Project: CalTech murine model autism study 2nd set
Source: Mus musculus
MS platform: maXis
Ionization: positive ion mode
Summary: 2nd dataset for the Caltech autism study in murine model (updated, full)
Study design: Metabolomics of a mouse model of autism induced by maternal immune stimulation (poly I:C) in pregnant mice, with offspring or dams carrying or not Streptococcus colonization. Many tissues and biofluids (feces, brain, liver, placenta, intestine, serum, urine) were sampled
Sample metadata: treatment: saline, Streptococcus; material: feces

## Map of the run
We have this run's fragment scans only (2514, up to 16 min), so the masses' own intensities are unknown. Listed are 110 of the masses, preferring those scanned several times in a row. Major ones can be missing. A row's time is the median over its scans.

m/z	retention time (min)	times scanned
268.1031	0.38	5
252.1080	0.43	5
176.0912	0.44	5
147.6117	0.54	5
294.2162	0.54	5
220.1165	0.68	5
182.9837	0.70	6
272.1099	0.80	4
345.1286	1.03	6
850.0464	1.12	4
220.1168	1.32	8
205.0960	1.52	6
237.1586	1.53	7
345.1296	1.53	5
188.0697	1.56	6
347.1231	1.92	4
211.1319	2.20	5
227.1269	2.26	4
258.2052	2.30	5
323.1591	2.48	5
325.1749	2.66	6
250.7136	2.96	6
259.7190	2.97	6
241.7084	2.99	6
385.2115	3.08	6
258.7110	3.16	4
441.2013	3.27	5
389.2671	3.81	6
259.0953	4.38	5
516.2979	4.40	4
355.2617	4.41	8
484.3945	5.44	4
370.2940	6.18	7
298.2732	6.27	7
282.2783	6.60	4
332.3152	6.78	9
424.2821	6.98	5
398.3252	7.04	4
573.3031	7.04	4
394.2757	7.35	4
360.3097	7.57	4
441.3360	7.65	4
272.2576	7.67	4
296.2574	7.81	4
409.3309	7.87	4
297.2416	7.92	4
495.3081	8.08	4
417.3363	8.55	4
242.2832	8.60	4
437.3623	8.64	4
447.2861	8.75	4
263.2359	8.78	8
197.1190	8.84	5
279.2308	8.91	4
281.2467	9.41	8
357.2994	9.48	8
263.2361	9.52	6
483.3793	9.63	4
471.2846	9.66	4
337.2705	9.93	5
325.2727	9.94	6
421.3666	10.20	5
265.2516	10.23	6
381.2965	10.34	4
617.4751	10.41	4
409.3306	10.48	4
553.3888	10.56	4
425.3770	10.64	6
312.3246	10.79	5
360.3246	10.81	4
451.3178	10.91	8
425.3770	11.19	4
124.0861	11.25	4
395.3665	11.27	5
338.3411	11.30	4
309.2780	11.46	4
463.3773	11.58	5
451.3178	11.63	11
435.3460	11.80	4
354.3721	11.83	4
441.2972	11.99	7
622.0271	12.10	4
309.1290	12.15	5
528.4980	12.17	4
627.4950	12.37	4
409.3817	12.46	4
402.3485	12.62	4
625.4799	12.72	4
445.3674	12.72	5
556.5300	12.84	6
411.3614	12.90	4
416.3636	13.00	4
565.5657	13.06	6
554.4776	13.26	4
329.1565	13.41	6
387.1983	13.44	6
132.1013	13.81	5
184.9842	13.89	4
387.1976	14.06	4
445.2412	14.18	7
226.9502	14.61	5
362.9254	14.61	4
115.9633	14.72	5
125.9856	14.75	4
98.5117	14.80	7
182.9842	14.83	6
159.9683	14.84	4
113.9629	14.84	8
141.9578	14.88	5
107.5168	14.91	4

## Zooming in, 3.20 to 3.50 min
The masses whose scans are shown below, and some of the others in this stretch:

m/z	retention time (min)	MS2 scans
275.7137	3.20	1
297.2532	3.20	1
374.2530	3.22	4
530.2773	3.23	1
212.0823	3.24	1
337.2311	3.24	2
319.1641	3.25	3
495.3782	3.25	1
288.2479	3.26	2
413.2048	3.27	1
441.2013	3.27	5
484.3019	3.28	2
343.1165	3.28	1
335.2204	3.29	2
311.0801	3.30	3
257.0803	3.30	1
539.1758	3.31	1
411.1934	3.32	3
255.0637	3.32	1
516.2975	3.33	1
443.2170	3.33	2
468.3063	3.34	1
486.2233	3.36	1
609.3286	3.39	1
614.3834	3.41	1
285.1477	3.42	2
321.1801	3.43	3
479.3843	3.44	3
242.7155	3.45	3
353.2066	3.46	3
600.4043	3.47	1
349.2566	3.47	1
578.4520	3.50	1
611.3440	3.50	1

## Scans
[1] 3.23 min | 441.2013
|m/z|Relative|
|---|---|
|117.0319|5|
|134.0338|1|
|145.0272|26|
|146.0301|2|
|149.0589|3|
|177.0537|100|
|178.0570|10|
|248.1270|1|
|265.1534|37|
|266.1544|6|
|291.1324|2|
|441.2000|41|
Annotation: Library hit: Diferuloyl putrescine; C24H28N2O6; [M+H]+; COc1cc(C=CC(=O)NCCCCNC(=O)C=Cc2ccc(O)c(OC)c2)ccc1O. A positional isomer or stereoisomer could give the same spectrum.
Annotated peaks:
441.2000 = C24H29N2O6+ (precursor)
265.1534 = C14H21N2O3+ (loss of C10H8O3)
248.1270 = C14H18NO3+ (loss of C10H11NO3)
177.0537 = C10H9O3+ feruloyl acylium
149.0589 = C9H9O2+
145.0272 = C9H5O2+

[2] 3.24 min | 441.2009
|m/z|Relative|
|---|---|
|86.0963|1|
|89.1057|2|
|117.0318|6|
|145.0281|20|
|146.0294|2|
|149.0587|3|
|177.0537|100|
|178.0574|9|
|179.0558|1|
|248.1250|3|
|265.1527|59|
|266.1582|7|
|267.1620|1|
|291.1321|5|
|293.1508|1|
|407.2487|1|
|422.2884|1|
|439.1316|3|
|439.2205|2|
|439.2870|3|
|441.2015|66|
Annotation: [M+H]+, C24H28N2O6, COc1cc(C=CC(=O)NCCCCNC(=O)C=Cc2ccc(O)c(OC)c2)ccc1O, Diferuloyl putrescine [level 2].
Annotated peaks:
441.2015 = C24H29N2O6+ (precursor)
265.1527 = C14H21N2O3+ (loss of C10H8O3)
177.0537 = C10H9O3+ feruloyl acylium
149.0587 = C9H9O2+
145.0281 = C9H5O2+

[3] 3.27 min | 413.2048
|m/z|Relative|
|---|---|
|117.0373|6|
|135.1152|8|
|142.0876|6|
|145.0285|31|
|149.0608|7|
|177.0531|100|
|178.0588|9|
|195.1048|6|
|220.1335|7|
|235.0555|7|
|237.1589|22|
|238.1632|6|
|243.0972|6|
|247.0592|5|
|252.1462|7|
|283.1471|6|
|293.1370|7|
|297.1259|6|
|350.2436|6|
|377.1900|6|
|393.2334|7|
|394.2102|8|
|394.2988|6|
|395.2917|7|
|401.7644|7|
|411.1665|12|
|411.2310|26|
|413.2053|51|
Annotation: Ion C23H29N2O5+, likely [M+H]+ of C23H28N2O5; structure open. Estimated probability 0.90. Class: Cinnamic acids and derivatives.
Candidates for C23H28N2O5 [M+H]+, with the chance of each:
COc1cc(C=CC(=O)NCCCCNC(=O)CCc2ccc(O)cc2)ccc1O (in silico) 13%
something else 87%
Annotated peaks:
413.2053 = C23H29N2O5+ (precursor)
297.1259 = C22H17O+
293.1370 = C16H21O5+ (loss of C7H8N2)
283.1471 = C22H19+
247.0592 = C13H11O5+ (loss of C10H18N2)
243.0972 = C10H15N2O5+ (loss of C13H14)
237.1589 = C13H21N2O2+ (loss of C10H8O3)
177.0531 = C10H9O3+
145.0285 = C9H5O2+
135.1152 = C10H15+

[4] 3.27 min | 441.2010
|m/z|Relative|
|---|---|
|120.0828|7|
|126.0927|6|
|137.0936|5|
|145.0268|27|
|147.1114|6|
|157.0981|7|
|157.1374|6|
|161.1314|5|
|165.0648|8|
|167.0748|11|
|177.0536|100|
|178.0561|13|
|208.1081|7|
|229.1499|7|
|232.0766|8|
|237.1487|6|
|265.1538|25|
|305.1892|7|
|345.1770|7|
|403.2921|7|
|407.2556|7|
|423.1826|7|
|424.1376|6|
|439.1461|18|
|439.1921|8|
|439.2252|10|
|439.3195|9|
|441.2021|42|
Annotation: [M+H]+ of C24H28N2O6; probably Diferuloyl putrescine, COc1cc(C=CC(=O)NCCCCNC(=O)C=Cc2ccc(O)c(OC)c2)ccc1O or a near isomer. Estimated probability 0.75.
Candidates for C24H28N2O6 [M+H]+, with the chance of each:
Diferuloyl putrescine, COc1cc(C=CC(=O)NCCCCNC(=O)C=Cc2ccc(O)c(OC)c2)ccc1O 43%
something else 57%
Annotated peaks:
441.2021 = C24H29N2O6+ (precursor)
305.1892 = C22H25O+ (loss of C2H4N2O5)
265.1538 = C14H21N2O3+ (loss of C10H8O3)
177.0536 = C10H9O3+
165.0648 = C8H9N2O2+
161.1314 = C12H17+
147.1114 = C6H15N2O2+
145.0268 = C9H5O2+

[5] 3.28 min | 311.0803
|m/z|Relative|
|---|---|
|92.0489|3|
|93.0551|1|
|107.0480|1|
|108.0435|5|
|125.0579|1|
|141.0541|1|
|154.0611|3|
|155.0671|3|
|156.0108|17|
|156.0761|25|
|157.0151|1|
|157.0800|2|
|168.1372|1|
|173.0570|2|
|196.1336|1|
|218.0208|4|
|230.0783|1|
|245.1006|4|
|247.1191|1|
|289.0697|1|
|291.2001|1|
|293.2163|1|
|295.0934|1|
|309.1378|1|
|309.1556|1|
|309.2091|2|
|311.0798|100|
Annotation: Sulfadimethoxine, C12H14N4O4S, [M+H]+, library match (level 2). SMILES COc1cc(NS(=O)(=O)c2ccc(N)cc2)nc(OC)n1 The isomer Sulfadoxine (COc1ncnc(NS(=O)(=O)c2ccc(N)cc2)c1OC) fits about as well.
Annotated peaks:
311.0798 = C12H15N4O4S+ (precursor)
156.0761 = C6H10N3O2+ (loss of C6H5NO2S)
156.0108 = C6H6NO2S+ (loss of C6H9N3O2)
154.0611 = C6H8N3O2+ (loss of C6H7NO2S)
108.0435 = C6H6NO+
92.0489 = C6H6N+

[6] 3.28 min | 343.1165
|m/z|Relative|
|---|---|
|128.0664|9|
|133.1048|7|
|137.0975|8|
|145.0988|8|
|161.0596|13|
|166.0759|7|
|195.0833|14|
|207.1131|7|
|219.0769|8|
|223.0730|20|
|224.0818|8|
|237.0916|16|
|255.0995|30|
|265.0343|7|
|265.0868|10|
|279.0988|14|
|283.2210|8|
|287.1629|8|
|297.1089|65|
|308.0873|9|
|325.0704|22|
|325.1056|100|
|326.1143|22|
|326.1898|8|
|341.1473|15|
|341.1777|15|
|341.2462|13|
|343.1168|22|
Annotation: Ion C19H19O6+, likely [M+H]+ of C19H18O6; structure open.

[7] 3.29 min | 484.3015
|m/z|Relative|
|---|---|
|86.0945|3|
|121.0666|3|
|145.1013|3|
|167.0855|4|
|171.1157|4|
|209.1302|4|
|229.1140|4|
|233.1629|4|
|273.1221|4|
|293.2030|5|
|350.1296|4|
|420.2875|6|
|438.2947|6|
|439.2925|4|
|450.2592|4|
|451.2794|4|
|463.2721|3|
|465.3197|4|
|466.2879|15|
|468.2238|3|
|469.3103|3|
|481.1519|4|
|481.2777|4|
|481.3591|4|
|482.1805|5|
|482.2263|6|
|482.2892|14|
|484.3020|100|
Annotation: Losses from the precursor: CH2O2 to 438.2947. Low-mass fragments fit 171.1157 C13H15+.

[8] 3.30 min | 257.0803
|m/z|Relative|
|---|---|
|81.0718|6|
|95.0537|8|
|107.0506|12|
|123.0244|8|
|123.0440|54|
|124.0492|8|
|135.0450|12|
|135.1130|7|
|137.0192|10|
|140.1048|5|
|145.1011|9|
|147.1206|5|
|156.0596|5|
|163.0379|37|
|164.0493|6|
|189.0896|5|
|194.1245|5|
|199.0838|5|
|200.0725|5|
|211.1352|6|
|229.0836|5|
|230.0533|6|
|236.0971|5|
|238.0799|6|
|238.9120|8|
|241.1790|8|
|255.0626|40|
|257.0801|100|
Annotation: [M+H]+ of C15H12O4; a weak lead is Dihydrodaidzein, O=C1c2ccc(O)cc2OCC1c1ccc(O)cc1 or something close to it.

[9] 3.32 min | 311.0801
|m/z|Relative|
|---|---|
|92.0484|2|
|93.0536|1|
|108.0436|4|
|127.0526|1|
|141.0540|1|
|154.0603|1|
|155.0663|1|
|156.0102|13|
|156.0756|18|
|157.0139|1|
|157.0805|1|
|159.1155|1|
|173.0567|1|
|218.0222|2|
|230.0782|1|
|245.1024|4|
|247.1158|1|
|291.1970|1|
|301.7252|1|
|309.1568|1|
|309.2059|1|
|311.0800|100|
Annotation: Sulfadimethoxine, C12H14N4O4S, [M+H]+, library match (level 2). SMILES COc1cc(NS(=O)(=O)c2ccc(N)cc2)nc(OC)n1 Could also be Sulfadoxine (COc1ncnc(NS(=O)(=O)c2ccc(N)cc2)c1OC).
Annotated peaks:
311.0800 = C12H15N4O4S+ (precursor)
245.1024 = C12H13N4O2+ (loss of H2O2S)
218.0222 = C6H8N3O4S+ (loss of C6H7N)
156.0756 = C6H10N3O2+ (loss of C6H5NO2S)
156.0102 = C6H6NO2S+ (loss of C6H9N3O2)
154.0603 = C6H8N3O2+ (loss of C6H7NO2S)
108.0436 = C6H6NO+
92.0484 = C6H6N+

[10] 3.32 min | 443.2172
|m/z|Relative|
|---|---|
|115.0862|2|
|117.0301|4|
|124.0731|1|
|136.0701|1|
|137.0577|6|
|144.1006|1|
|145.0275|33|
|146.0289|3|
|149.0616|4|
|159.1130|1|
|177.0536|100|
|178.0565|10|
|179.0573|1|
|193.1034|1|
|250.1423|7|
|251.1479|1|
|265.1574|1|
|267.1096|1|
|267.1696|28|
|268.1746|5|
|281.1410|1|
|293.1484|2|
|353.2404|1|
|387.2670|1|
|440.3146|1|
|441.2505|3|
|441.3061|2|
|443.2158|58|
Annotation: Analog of Diferuloyl putrescine (COc1cc(C=CC(=O)NCCCCNC(=O)C=Cc2ccc(O)c(OC)c2)ccc1O); mass difference +2.0157, +H2. Ion C24H31N2O6+, neutral C24H30N2O6. Reads as two more hydrogens (a reduced form). The link is tentative.
Annotated peaks:
443.2158 = C24H31N2O6+ (precursor)
293.1484 = C15H21N2O4+ (loss of C9H10O2)
267.1696 = C14H23N2O3+ (loss of C10H8O3)
265.1574 = C19H21O+ (loss of C5H10N2O5)
250.1423 = C14H20NO3+ (loss of C10H11NO3)
177.0536 = C10H9O3+
145.0275 = C9H5O2+
115.0862 = C5H11N2O+

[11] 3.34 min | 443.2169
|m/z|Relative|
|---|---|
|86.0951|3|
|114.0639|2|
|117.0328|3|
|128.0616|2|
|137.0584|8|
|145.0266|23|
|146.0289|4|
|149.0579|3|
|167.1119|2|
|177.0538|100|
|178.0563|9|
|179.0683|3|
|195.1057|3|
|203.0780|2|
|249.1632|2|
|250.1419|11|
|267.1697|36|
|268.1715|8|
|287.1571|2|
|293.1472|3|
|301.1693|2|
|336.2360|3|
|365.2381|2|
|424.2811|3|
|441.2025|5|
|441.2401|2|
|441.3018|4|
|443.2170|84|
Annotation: The ion is C24H31N2O6+. Estimated probability 0.95.
Annotated peaks:
443.2170 = C24H31N2O6+ (precursor)
267.1697 = C14H23N2O3+ (loss of C10H8O3)
250.1419 = C14H20NO3+ (loss of C10H11NO3)
177.0538 = C10H9O3+
137.0584 = C8H9O2+

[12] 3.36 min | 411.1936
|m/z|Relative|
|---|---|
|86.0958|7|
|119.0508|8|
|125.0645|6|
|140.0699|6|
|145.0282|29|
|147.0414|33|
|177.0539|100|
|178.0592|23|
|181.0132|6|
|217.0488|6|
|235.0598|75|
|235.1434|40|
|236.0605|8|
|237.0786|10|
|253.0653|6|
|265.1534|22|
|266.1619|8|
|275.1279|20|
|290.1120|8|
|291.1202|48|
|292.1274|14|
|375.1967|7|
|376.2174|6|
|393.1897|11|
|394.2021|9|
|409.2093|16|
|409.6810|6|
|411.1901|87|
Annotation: Low-mass fragments fit 140.0699 C7H10NO2+, 86.0958 C5H12N+.

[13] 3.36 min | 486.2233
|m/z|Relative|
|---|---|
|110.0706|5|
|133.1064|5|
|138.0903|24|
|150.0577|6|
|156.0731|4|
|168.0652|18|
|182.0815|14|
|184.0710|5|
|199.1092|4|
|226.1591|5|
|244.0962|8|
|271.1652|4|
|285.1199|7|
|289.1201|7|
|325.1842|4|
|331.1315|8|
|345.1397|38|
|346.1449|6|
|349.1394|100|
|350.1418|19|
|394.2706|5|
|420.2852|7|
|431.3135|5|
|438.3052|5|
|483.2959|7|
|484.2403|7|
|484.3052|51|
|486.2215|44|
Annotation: Low-mass fragments fit 168.0652 C8H10NO3+, 110.0706 C5H8N3+.

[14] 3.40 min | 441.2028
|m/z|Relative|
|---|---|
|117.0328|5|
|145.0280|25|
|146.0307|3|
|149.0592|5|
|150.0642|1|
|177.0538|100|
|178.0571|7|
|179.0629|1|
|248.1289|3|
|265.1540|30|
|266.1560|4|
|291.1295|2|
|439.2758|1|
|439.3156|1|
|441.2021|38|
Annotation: [M+H]+, C24H28N2O6, COc1cc(C=CC(=O)NCCCCNC(=O)C=Cc2ccc(O)c(OC)c2)ccc1O, Diferuloyl putrescine [level 2].
Annotated peaks:
441.2021 = C24H29N2O6+ (precursor)
265.1540 = C14H21N2O3+ (loss of C10H8O3)
177.0538 = C10H9O3+ feruloyl acylium
149.0592 = C9H9O2+
145.0280 = C9H5O2+
117.0328 = C8H5O+

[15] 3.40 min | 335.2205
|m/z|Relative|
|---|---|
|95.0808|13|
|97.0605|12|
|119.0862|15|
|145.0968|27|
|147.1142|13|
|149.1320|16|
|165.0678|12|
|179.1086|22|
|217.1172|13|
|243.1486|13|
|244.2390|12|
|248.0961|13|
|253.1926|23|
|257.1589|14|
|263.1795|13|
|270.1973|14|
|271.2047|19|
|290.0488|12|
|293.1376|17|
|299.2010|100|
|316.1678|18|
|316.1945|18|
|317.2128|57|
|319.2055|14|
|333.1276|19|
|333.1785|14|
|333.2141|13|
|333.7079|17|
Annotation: Ion C20H31O4+, likely [M+H]+ of C20H30O4; structure open. Much of the strong signal is not assigned to this ion.

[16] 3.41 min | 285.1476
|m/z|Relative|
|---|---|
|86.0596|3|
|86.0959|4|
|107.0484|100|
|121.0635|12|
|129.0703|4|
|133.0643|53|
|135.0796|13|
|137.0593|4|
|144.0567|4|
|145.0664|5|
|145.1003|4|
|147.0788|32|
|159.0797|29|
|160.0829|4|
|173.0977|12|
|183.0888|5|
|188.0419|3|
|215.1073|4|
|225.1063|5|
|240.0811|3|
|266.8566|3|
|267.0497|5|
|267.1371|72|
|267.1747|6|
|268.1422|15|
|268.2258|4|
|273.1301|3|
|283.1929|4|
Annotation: The ion is C18H21O3+. Estimated probability 1.00.
Annotated peaks:
267.1371 = C18H19O2+ (loss of H2O)
159.0797 = C11H11O+ (loss of C7H10O2)
147.0788 = C10H11O+ (loss of C8H10O2)
135.0796 = C9H11O+ (loss of C9H10O2)
133.0643 = C9H9O+ (loss of C9H12O2)
121.0635 = C8H9O+ (loss of C10H12O2)
107.0484 = C7H7O+ (loss of C11H14O2)

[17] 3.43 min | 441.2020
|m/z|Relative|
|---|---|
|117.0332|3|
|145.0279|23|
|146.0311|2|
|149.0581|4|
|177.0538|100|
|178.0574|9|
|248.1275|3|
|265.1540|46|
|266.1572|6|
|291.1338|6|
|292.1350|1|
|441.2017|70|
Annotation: Level 2: Diferuloyl putrescine | C24H28N2O6 | [M+H]+ | C(=CC(=O)NCCCCNC(=O)C=Cc1ccc(O)c(OC)c1)c1ccc(O)c(OC)c1.
Annotated peaks:
441.2017 = C24H29N2O6+ (precursor)
291.1338 = C15H19N2O4+ (loss of C9H10O2)
265.1540 = C14H21N2O3+ (loss of C10H8O3)
248.1275 = C14H18NO3+ (loss of C10H11NO3)
177.0538 = C10H9O3+ feruloyl acylium
149.0581 = C9H9O2+
145.0279 = C9H5O2+
117.0332 = C8H5O+

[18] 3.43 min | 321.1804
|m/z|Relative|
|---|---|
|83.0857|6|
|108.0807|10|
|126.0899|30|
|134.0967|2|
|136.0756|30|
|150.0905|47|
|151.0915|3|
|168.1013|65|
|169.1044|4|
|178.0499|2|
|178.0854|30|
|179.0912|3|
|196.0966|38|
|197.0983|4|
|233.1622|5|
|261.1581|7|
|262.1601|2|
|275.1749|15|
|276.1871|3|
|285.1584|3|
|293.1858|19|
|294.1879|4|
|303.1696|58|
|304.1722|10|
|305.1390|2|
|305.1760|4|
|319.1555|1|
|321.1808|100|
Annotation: Ion C17H25N2O4+, likely [M+H]+ of C17H24N2O4; structure open. Estimated probability 0.90.
Annotated peaks:
321.1808 = C17H25N2O4+ (precursor)
303.1696 = C17H23N2O3+ (loss of H2O)
293.1858 = C16H25N2O3+ (loss of CO)
285.1584 = C17H21N2O2+ (loss of 2 H2O)
275.1749 = C16H23N2O2+ (loss of CH2O2)
261.1581 = C15H21N2O2+ (loss of C2H4O2)
196.0966 = C10H14NO3+ (loss of C7H11NO)
178.0854 = C10H12NO2+ (loss of C7H13NO2)
168.1013 = C9H14NO2+ (loss of C8H11NO2)
150.0905 = C9H12NO+ (loss of C8H13NO3)
136.0756 = C8H10NO+ (loss of C9H15NO3)
126.0899 = C7H12NO+ (loss of C10H13NO3)
108.0807 = C7H10N+
83.0857 = C6H11+

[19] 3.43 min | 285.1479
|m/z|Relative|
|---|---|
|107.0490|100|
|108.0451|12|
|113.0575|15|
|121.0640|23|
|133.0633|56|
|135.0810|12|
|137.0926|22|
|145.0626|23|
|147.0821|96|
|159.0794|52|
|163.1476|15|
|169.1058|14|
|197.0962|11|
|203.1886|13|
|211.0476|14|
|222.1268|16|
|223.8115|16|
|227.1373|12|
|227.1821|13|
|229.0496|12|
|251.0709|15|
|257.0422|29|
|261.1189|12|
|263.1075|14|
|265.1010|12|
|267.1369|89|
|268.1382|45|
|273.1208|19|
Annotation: The ion is C18H21O3+. Much of the strong signal is not assigned to this ion.

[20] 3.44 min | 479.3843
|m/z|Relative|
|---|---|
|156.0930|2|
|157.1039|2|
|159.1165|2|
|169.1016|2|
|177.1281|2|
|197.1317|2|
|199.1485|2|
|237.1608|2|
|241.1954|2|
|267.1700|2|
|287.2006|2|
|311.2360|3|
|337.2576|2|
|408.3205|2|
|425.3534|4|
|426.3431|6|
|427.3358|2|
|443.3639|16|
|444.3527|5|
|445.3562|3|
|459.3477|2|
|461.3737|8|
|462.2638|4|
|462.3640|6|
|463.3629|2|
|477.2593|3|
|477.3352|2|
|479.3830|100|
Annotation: Tentative composition C28H51N2O4+.

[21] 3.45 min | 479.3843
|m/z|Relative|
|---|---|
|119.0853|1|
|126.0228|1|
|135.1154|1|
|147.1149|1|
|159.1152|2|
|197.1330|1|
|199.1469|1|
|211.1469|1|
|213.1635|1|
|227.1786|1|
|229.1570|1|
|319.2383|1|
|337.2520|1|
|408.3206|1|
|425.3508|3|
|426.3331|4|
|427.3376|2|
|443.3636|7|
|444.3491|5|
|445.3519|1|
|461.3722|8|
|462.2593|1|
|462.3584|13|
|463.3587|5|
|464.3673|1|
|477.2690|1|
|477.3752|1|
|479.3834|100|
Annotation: Tentative composition C28H51N2O4+. A better scan would help confirm this.

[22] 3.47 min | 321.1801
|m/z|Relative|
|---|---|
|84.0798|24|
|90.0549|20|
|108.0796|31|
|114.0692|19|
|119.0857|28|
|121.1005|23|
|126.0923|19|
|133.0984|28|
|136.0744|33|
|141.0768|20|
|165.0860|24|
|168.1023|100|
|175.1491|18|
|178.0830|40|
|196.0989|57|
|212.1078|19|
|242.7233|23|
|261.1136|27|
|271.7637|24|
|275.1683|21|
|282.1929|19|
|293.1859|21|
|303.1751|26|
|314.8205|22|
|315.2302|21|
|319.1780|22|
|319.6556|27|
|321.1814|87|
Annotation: Low-mass fragments fit 121.1005 C9H13+, 119.0857 C9H11+, 108.0796 C7H10N+, 90.0549 C3H8NO2+, 84.0798 C5H10N+.

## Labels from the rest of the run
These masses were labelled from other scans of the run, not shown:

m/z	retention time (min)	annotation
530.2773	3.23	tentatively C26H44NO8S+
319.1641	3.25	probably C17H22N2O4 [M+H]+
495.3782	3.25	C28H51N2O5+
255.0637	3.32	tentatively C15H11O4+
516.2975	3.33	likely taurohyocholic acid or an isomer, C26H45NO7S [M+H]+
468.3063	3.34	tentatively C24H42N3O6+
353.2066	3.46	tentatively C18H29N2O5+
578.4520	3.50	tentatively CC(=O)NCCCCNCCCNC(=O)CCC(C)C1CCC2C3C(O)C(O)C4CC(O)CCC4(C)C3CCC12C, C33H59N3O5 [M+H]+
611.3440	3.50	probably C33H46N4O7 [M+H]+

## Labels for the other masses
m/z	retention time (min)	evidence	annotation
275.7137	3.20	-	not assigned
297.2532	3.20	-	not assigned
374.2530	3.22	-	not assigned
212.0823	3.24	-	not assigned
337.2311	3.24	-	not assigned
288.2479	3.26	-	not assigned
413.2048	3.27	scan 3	probably C23H28N2O5 [M+H]+
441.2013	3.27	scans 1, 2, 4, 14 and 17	putatively Diferuloyl putrescine, C24H28N2O6 [M+H]+
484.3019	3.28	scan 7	not assigned
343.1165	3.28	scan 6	probably C19H18O6 [M+H]+
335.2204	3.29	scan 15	probably C20H30O4 [M+H]+ (the spectrum may be mixed)
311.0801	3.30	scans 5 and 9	putatively Sulfadimethoxine or an isomer, C12H14N4O4S [M+H]+, often an added standard
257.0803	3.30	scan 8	tentatively Dihydrodaidzein or an isomer, C15H12O4 [M+H]+
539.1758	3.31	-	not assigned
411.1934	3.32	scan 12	not assigned
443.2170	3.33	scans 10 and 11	C24H31N2O6+
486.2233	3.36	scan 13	not assigned
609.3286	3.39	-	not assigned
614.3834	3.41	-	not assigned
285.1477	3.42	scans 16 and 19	C18H21O3+
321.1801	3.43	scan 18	probably C17H24N2O4 [M+H]+
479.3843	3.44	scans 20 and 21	tentatively C28H51N2O4+
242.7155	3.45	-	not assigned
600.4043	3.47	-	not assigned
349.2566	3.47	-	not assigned